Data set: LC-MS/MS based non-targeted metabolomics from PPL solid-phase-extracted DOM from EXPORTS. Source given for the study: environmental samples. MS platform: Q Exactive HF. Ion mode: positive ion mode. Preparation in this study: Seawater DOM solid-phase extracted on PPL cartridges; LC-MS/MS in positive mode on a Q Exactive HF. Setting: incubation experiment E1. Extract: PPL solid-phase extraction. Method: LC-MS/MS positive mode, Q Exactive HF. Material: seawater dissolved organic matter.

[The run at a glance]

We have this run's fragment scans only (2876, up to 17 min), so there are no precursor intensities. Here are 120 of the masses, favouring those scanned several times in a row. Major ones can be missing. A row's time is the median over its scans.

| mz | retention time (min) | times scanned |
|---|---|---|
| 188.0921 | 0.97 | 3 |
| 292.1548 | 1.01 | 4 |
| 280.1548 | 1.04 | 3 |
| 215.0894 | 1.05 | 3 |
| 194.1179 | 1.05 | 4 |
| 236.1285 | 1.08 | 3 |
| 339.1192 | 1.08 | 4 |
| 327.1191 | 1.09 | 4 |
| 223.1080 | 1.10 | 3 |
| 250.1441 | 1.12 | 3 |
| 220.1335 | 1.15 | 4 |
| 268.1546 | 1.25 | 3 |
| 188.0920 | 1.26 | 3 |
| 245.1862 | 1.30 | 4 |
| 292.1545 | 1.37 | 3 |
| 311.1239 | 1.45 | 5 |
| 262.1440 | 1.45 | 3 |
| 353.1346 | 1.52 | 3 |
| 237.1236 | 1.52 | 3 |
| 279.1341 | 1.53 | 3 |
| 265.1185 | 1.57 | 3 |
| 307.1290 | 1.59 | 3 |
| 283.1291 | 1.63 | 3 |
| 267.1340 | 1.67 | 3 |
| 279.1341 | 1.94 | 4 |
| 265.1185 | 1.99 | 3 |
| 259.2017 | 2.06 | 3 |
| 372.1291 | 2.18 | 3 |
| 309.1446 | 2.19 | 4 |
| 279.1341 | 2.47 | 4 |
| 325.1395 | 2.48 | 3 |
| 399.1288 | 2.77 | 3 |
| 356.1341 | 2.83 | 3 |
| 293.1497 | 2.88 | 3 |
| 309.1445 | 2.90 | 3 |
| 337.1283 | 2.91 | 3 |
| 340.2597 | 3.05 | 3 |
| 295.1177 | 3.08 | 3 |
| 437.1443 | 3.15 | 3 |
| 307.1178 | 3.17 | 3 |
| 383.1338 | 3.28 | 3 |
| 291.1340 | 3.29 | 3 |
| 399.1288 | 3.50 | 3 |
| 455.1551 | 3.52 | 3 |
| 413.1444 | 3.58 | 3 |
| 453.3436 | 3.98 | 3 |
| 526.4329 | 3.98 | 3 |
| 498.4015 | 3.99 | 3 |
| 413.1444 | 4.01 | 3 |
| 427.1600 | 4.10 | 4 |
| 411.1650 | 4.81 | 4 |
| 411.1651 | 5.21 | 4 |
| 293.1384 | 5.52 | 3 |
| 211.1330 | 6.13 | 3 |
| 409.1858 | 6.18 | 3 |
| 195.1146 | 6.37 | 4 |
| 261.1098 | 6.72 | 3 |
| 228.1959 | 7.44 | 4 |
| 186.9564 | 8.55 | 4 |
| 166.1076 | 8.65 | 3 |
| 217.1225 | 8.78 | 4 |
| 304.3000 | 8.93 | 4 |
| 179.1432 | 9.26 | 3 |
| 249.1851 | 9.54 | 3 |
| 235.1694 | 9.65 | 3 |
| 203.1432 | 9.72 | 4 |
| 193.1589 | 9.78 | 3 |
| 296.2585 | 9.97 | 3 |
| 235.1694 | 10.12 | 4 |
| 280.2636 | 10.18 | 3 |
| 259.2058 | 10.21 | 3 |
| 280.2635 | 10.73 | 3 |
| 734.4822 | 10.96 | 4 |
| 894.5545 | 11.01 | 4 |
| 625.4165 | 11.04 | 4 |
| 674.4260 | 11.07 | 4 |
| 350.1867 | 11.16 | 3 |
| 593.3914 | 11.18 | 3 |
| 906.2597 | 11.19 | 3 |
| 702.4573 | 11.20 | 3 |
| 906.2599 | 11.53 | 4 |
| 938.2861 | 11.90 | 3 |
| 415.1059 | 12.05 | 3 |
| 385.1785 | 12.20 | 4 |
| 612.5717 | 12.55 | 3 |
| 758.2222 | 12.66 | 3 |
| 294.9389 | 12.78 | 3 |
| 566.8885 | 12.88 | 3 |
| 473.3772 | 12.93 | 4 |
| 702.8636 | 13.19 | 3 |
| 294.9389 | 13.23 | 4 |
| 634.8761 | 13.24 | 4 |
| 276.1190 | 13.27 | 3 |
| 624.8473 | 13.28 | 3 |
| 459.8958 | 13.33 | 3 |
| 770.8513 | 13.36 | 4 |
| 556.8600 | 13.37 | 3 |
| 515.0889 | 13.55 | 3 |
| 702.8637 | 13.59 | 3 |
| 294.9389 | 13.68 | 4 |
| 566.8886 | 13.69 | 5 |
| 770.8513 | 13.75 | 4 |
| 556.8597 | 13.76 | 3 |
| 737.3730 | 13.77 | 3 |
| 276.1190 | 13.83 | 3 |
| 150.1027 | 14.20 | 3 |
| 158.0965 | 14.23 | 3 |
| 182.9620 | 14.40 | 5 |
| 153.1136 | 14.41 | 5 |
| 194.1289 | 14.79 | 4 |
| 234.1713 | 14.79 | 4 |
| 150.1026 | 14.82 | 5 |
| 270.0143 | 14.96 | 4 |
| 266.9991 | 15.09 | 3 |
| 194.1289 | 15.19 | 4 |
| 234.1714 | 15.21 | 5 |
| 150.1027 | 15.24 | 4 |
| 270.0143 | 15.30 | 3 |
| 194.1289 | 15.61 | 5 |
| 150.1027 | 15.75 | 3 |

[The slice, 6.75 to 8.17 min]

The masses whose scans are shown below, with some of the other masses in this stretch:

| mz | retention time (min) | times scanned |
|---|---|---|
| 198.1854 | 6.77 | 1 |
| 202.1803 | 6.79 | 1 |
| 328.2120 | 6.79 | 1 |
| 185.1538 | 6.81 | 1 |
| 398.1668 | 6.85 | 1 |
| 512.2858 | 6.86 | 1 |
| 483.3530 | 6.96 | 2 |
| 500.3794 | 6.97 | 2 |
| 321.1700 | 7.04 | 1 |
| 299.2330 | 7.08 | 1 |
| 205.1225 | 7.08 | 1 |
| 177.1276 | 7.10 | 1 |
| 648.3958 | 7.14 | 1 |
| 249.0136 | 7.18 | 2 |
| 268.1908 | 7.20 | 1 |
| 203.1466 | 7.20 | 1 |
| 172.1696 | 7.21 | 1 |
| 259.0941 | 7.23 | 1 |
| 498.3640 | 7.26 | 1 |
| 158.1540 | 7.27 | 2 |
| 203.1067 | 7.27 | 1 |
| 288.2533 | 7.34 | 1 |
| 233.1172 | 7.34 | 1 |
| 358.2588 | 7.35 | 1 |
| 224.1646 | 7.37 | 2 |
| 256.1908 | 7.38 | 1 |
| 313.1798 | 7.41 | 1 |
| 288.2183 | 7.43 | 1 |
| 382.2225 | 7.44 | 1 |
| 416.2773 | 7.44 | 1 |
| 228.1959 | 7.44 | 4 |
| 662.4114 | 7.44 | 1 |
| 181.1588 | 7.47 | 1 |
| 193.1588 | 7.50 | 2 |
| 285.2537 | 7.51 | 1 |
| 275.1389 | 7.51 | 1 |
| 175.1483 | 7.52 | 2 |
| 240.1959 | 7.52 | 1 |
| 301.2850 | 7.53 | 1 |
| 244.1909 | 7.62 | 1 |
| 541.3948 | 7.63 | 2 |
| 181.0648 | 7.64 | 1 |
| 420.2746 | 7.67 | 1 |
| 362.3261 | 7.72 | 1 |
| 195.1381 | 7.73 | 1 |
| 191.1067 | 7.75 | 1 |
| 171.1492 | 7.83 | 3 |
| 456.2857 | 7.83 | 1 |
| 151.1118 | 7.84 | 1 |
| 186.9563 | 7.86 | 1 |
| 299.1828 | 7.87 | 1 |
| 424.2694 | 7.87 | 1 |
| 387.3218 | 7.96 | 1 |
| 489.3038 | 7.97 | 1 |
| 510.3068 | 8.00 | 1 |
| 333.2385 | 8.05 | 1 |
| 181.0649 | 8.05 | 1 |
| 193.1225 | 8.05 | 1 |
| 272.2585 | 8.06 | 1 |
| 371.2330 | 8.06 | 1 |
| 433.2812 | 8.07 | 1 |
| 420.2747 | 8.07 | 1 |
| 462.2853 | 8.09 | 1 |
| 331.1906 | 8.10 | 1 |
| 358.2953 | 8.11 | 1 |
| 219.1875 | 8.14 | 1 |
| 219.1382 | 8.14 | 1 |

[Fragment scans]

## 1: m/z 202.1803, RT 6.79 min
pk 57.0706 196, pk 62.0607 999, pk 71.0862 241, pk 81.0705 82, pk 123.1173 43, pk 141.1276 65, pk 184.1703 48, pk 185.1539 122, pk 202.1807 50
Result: [M+H]+ of C11H23NO2; best candidate, uncertain: N-(2-hydroxyethyl)nonanamide, CCCCCCCCC(=O)NCCO. Class: Organonitrogen compounds.
Structure candidates for C11H23NO2 [M+H]+, most likely first:
- N-(2-hydroxyethyl)nonanamide, CCCCCCCCC(=O)NCCO 0.68
- something else 0.32

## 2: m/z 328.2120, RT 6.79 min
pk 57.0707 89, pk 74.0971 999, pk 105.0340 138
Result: Tentative composition C17H30NO5+.

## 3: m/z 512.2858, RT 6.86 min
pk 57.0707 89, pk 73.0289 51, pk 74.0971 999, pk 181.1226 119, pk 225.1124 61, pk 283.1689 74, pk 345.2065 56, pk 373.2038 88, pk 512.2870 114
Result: Tentative composition C26H42NO9+. Another ion of the same compound would help confirm this.

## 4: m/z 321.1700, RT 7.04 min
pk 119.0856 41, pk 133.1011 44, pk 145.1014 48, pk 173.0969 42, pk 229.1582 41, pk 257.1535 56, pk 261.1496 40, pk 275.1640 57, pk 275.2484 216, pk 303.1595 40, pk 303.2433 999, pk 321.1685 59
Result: Likely formula C18H24O5 ([M+H]+, ion C18H25O5+). Some main peaks are unassigned, so the spectrum may be mixed.

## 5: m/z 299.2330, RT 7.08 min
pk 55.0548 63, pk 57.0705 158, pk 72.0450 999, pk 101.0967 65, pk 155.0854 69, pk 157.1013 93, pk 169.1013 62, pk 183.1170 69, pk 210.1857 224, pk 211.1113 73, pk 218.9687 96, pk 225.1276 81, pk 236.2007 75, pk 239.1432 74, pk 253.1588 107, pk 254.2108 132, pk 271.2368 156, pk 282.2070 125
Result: Tentative composition C16H31N2O3+.

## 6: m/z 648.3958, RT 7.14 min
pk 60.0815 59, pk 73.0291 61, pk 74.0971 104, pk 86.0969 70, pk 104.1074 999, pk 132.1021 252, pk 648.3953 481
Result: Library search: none. Tentative formulas, best first: C32H58NO12+ 0.79. By mass alone: 132.1021 C6H14NO2+, 104.1074 C5H14NO+, 86.0969 C5H12N+, 74.0971 C4H12N+, 73.0291 C3H5O2+.

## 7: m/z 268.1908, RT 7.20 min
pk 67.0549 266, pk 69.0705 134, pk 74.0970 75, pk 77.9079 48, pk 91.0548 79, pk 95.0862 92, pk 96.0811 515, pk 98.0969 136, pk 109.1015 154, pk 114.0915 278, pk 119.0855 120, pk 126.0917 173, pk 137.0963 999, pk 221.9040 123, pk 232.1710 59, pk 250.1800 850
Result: Likely formula C15H25NO3 ([M+H]+, ion C15H26NO3+).
Structure candidates for C15H25NO3 [M+H]+, most likely first:
- 2-[1-[(2-oxoazepan-1-yl)methyl]cyclohexyl]acetic acid, O=C(O)CC1(CN2CCCCCC2=O)CCCCC1 0.31
- something else 0.69

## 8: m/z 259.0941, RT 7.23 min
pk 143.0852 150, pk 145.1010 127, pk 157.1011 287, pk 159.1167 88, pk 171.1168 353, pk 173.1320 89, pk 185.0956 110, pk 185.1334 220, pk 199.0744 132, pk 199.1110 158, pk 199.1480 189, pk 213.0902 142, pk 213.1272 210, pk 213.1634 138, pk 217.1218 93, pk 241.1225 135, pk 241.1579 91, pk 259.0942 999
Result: Likely formula C13H16O4 ([M+Na]+, ion C13H16NaO4+).

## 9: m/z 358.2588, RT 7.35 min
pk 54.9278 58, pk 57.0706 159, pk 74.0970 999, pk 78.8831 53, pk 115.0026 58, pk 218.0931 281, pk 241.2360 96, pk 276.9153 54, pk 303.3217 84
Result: Tentative composition C19H36NO5+.

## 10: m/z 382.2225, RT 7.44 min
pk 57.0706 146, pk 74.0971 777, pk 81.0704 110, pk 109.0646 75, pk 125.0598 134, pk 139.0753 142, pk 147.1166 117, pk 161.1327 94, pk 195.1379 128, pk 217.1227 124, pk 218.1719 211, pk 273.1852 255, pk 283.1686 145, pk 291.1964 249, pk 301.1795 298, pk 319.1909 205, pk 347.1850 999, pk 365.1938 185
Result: Composition C20H32NO6+; not identified further.

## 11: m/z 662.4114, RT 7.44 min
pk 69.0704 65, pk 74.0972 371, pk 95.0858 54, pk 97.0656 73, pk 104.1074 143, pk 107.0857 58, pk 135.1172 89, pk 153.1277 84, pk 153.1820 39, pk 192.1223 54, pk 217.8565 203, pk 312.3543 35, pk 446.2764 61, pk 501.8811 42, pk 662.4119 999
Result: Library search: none. No formula scored well. By mass alone: 153.1277 C10H17O+, 135.1172 C10H15+, 104.1074 C5H14NO+, 97.0656 C6H9O+, 69.0704 C5H9+.

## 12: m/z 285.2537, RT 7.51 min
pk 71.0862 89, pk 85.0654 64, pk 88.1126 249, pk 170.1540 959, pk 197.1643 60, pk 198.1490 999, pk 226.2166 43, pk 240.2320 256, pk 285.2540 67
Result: Tentatively N,N'-dipentylhexanediamide, CCCCCNC(=O)CCCCC(=O)NCCCCC or a related isomer (C16H32N2O2, [M+H]+). Class: Fatty Acyls.
Structure candidates for C16H32N2O2 [M+H]+, most likely first:
- N,N'-dipentylhexanediamide, CCCCCNC(=O)CCCCC(=O)NCCCCC 0.41
- something else 0.59

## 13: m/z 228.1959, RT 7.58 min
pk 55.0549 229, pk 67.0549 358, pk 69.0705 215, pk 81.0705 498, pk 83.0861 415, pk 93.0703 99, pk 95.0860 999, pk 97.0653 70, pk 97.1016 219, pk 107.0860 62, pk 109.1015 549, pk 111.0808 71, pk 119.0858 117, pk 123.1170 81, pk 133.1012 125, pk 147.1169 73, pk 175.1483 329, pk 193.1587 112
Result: Composition C13H26NO2+; not identified further. Class: Fatty Acyls.

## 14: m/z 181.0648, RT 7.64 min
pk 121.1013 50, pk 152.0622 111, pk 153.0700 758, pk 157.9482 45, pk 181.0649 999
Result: Composition C13H9O+; not identified further.

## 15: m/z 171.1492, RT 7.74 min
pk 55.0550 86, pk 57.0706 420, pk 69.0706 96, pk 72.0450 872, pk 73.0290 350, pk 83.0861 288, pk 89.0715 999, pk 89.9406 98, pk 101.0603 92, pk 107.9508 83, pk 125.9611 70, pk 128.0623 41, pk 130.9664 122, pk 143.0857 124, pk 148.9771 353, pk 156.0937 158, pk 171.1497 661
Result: Likely formula C9H18N2O ([M+H]+, ion C9H19N2O+).
Structure candidates for C9H18N2O [M+H]+, most likely first:
- 3-Cyclohexyl-1,1-dimethylurea, CN(C)C(=O)NC1CCCCC1 0.26
- something else 0.74

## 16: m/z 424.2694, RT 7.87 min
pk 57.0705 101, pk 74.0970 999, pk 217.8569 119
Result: Tentative composition C23H38NO6+.

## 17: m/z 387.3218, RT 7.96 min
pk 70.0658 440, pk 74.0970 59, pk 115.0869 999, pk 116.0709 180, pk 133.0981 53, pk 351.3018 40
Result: Tentatively 3-hydroxyhexadecanoyl ornithine, CCCCCCCCCCCCCC(O)CC(=O)NC(CCCN)C(=O)O or a related isomer (C21H42N2O4, [M+H]+). Class: Carboxylic acids and derivatives.

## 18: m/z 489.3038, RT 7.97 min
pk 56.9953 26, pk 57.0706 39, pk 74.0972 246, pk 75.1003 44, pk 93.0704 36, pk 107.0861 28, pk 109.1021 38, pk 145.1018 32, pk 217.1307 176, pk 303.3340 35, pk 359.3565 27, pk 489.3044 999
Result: Composition C23H46NaO9+; not identified further. Another ion of the same compound would help confirm this.

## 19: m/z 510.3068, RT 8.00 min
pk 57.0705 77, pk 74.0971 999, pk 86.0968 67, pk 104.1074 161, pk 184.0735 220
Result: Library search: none. Tentative formulas, best first: C27H44NO8+ 0.78. By mass alone: 104.1074 C5H14NO+, 86.0968 C5H12N+, 74.0971 C4H12N+, 57.0705 C4H9+.

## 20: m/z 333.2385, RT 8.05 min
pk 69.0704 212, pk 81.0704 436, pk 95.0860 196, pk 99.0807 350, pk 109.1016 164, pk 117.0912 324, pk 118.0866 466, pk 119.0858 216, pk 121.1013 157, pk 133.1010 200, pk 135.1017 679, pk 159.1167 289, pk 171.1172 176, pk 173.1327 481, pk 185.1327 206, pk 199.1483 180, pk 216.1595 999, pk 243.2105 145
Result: Likely formula C16H32N2O5 ([M+H]+, ion C16H33N2O5+).

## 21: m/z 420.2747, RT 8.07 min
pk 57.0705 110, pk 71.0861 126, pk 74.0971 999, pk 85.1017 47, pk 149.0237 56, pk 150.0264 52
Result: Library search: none. Tentative formulas, best first: C24H38NO5+ 0.88. By mass alone: 74.0971 C4H12N+, 71.0861 C5H11+, 57.0705 C4H9+.

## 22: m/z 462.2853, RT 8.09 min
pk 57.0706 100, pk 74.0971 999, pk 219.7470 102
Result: Tentative composition C26H40NO6+.

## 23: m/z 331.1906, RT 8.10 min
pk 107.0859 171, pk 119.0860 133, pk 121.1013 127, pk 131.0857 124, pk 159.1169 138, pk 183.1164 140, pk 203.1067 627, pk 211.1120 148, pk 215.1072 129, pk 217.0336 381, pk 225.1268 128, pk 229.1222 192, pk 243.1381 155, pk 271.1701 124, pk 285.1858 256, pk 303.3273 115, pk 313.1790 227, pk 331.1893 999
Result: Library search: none. No formula scored well. Neutral losses: CH2O2 to 285.1858, C2H4O2 to 271.1701. By mass alone: 159.1169 C12H15+, 131.0857 C10H11+, 121.1013 C9H13+, 119.0860 C9H11+, 107.0859 C8H11+.

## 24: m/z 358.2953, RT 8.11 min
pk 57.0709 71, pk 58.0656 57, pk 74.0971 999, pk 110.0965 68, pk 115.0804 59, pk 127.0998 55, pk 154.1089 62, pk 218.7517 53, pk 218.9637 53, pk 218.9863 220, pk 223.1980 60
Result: Tentative composition C20H40NO4+. A better scan would help confirm this.

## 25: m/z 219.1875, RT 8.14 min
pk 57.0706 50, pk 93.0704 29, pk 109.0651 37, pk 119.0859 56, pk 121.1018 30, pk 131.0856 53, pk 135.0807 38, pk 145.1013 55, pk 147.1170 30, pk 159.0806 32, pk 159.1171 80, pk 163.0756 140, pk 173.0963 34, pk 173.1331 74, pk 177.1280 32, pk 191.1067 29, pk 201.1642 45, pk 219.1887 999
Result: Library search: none. No formula scored well. By mass alone: 173.1331 C13H17+, 159.1171 C12H15+, 145.1013 C11H13+, 131.0856 C10H11+, 119.0859 C9H11+.

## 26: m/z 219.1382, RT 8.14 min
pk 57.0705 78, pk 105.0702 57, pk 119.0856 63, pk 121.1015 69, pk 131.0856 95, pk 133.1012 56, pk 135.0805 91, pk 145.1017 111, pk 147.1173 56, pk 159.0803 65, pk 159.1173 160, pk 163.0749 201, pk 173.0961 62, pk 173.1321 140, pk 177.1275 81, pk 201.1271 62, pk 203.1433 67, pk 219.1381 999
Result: Composition C14H19O2+; not identified further.

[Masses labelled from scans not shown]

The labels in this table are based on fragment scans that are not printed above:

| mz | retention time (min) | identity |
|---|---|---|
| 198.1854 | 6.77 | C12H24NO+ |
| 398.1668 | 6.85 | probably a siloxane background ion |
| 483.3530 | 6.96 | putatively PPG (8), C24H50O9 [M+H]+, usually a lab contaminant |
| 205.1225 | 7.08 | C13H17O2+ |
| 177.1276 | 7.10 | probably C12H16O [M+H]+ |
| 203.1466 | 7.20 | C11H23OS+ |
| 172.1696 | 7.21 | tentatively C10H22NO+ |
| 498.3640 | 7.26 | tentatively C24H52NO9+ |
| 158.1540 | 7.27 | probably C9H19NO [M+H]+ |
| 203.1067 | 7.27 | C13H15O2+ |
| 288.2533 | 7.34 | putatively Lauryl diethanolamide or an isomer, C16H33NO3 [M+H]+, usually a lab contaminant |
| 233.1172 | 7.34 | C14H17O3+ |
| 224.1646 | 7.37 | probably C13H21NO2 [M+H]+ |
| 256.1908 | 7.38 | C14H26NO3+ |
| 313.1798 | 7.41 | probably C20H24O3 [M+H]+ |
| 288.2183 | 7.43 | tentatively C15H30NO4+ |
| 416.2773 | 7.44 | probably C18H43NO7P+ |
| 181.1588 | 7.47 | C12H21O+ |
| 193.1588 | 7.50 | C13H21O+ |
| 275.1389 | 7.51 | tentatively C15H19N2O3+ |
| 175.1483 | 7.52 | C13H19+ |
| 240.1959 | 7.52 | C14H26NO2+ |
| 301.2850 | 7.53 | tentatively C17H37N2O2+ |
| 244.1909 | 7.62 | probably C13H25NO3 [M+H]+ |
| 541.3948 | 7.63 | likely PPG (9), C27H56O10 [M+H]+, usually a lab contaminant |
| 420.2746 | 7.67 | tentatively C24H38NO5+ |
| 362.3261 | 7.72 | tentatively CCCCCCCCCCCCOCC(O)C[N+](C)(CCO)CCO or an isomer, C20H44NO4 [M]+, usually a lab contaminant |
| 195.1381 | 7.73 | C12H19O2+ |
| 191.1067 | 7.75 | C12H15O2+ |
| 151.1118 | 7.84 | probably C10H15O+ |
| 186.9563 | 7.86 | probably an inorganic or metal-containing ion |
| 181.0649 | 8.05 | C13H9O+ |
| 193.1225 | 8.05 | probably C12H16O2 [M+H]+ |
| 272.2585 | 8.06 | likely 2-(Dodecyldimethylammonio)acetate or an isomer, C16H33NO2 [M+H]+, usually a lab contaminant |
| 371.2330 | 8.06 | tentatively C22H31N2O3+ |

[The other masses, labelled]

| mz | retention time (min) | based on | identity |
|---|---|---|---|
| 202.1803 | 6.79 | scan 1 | tentatively N-(2-hydroxyethyl)nonanamide, C11H23NO2 [M+H]+ |
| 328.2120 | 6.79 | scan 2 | tentatively C17H30NO5+ |
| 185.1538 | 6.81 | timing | probably [M+H-NH3]+ of the molecule that gives 202.1803 (tentatively N-(2-hydroxyethyl)nonanamide) |
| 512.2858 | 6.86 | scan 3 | tentatively C26H42NO9+ |
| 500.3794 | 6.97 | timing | probably [M+NH4]+ of the molecule that gives 483.3530 (putatively PPG (8)), usually a lab contaminant |
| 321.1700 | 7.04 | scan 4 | probably C18H24O5 [M+H]+ (the spectrum may be mixed) |
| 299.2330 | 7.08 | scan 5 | tentatively C16H31N2O3+ |
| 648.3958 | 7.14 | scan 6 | not assigned |
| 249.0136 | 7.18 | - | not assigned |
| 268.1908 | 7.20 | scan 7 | probably C15H25NO3 [M+H]+ |
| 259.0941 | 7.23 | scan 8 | probably C13H16O4 [M+Na]+ |
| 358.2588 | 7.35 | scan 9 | tentatively C19H36NO5+ |
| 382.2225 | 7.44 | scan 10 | C20H32NO6+ |
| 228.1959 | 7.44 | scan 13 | C13H26NO2+ |
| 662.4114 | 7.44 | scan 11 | not assigned |
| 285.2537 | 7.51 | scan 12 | tentatively N,N'-dipentylhexanediamide or an isomer, C16H32N2O2 [M+H]+, usually a lab contaminant |
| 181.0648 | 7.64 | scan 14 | C13H9O+ |
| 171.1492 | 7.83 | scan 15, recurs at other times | probably C9H18N2O [M+H]+ (perhaps background, or a peak's tail) |
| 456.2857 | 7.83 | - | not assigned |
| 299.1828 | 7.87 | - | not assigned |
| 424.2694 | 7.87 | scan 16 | tentatively C23H38NO6+ |
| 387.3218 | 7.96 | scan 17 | tentatively 3-hydroxyhexadecanoyl ornithine or an isomer, C21H42N2O4 [M+H]+ |
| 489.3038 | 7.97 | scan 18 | probably C23H46NaO9+ |
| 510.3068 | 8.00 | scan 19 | not assigned |
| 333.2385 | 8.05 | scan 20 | probably C16H32N2O5 [M+H]+ |
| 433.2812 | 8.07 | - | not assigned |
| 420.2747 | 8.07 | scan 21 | not assigned |
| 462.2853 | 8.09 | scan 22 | tentatively C26H40NO6+ |
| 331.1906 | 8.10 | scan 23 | not assigned |
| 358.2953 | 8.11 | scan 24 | tentatively C20H40NO4+ |
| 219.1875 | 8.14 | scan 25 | not assigned |
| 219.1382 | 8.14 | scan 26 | C14H19O2+ |

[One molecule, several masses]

- At 6.79 min, 2 masses probably come from one molecule, tentatively N-(2-hydroxyethyl)nonanamide (C11H23NO2): 202.1803 [M+H]+ and 185.1538 [M+H-NH3]+.
- At 6.96 min, 2 masses probably come from one molecule, putatively PPG (8) (C24H50O9), usually a lab contaminant: 483.3530 [M+H]+ and 500.3794 [M+NH4]+.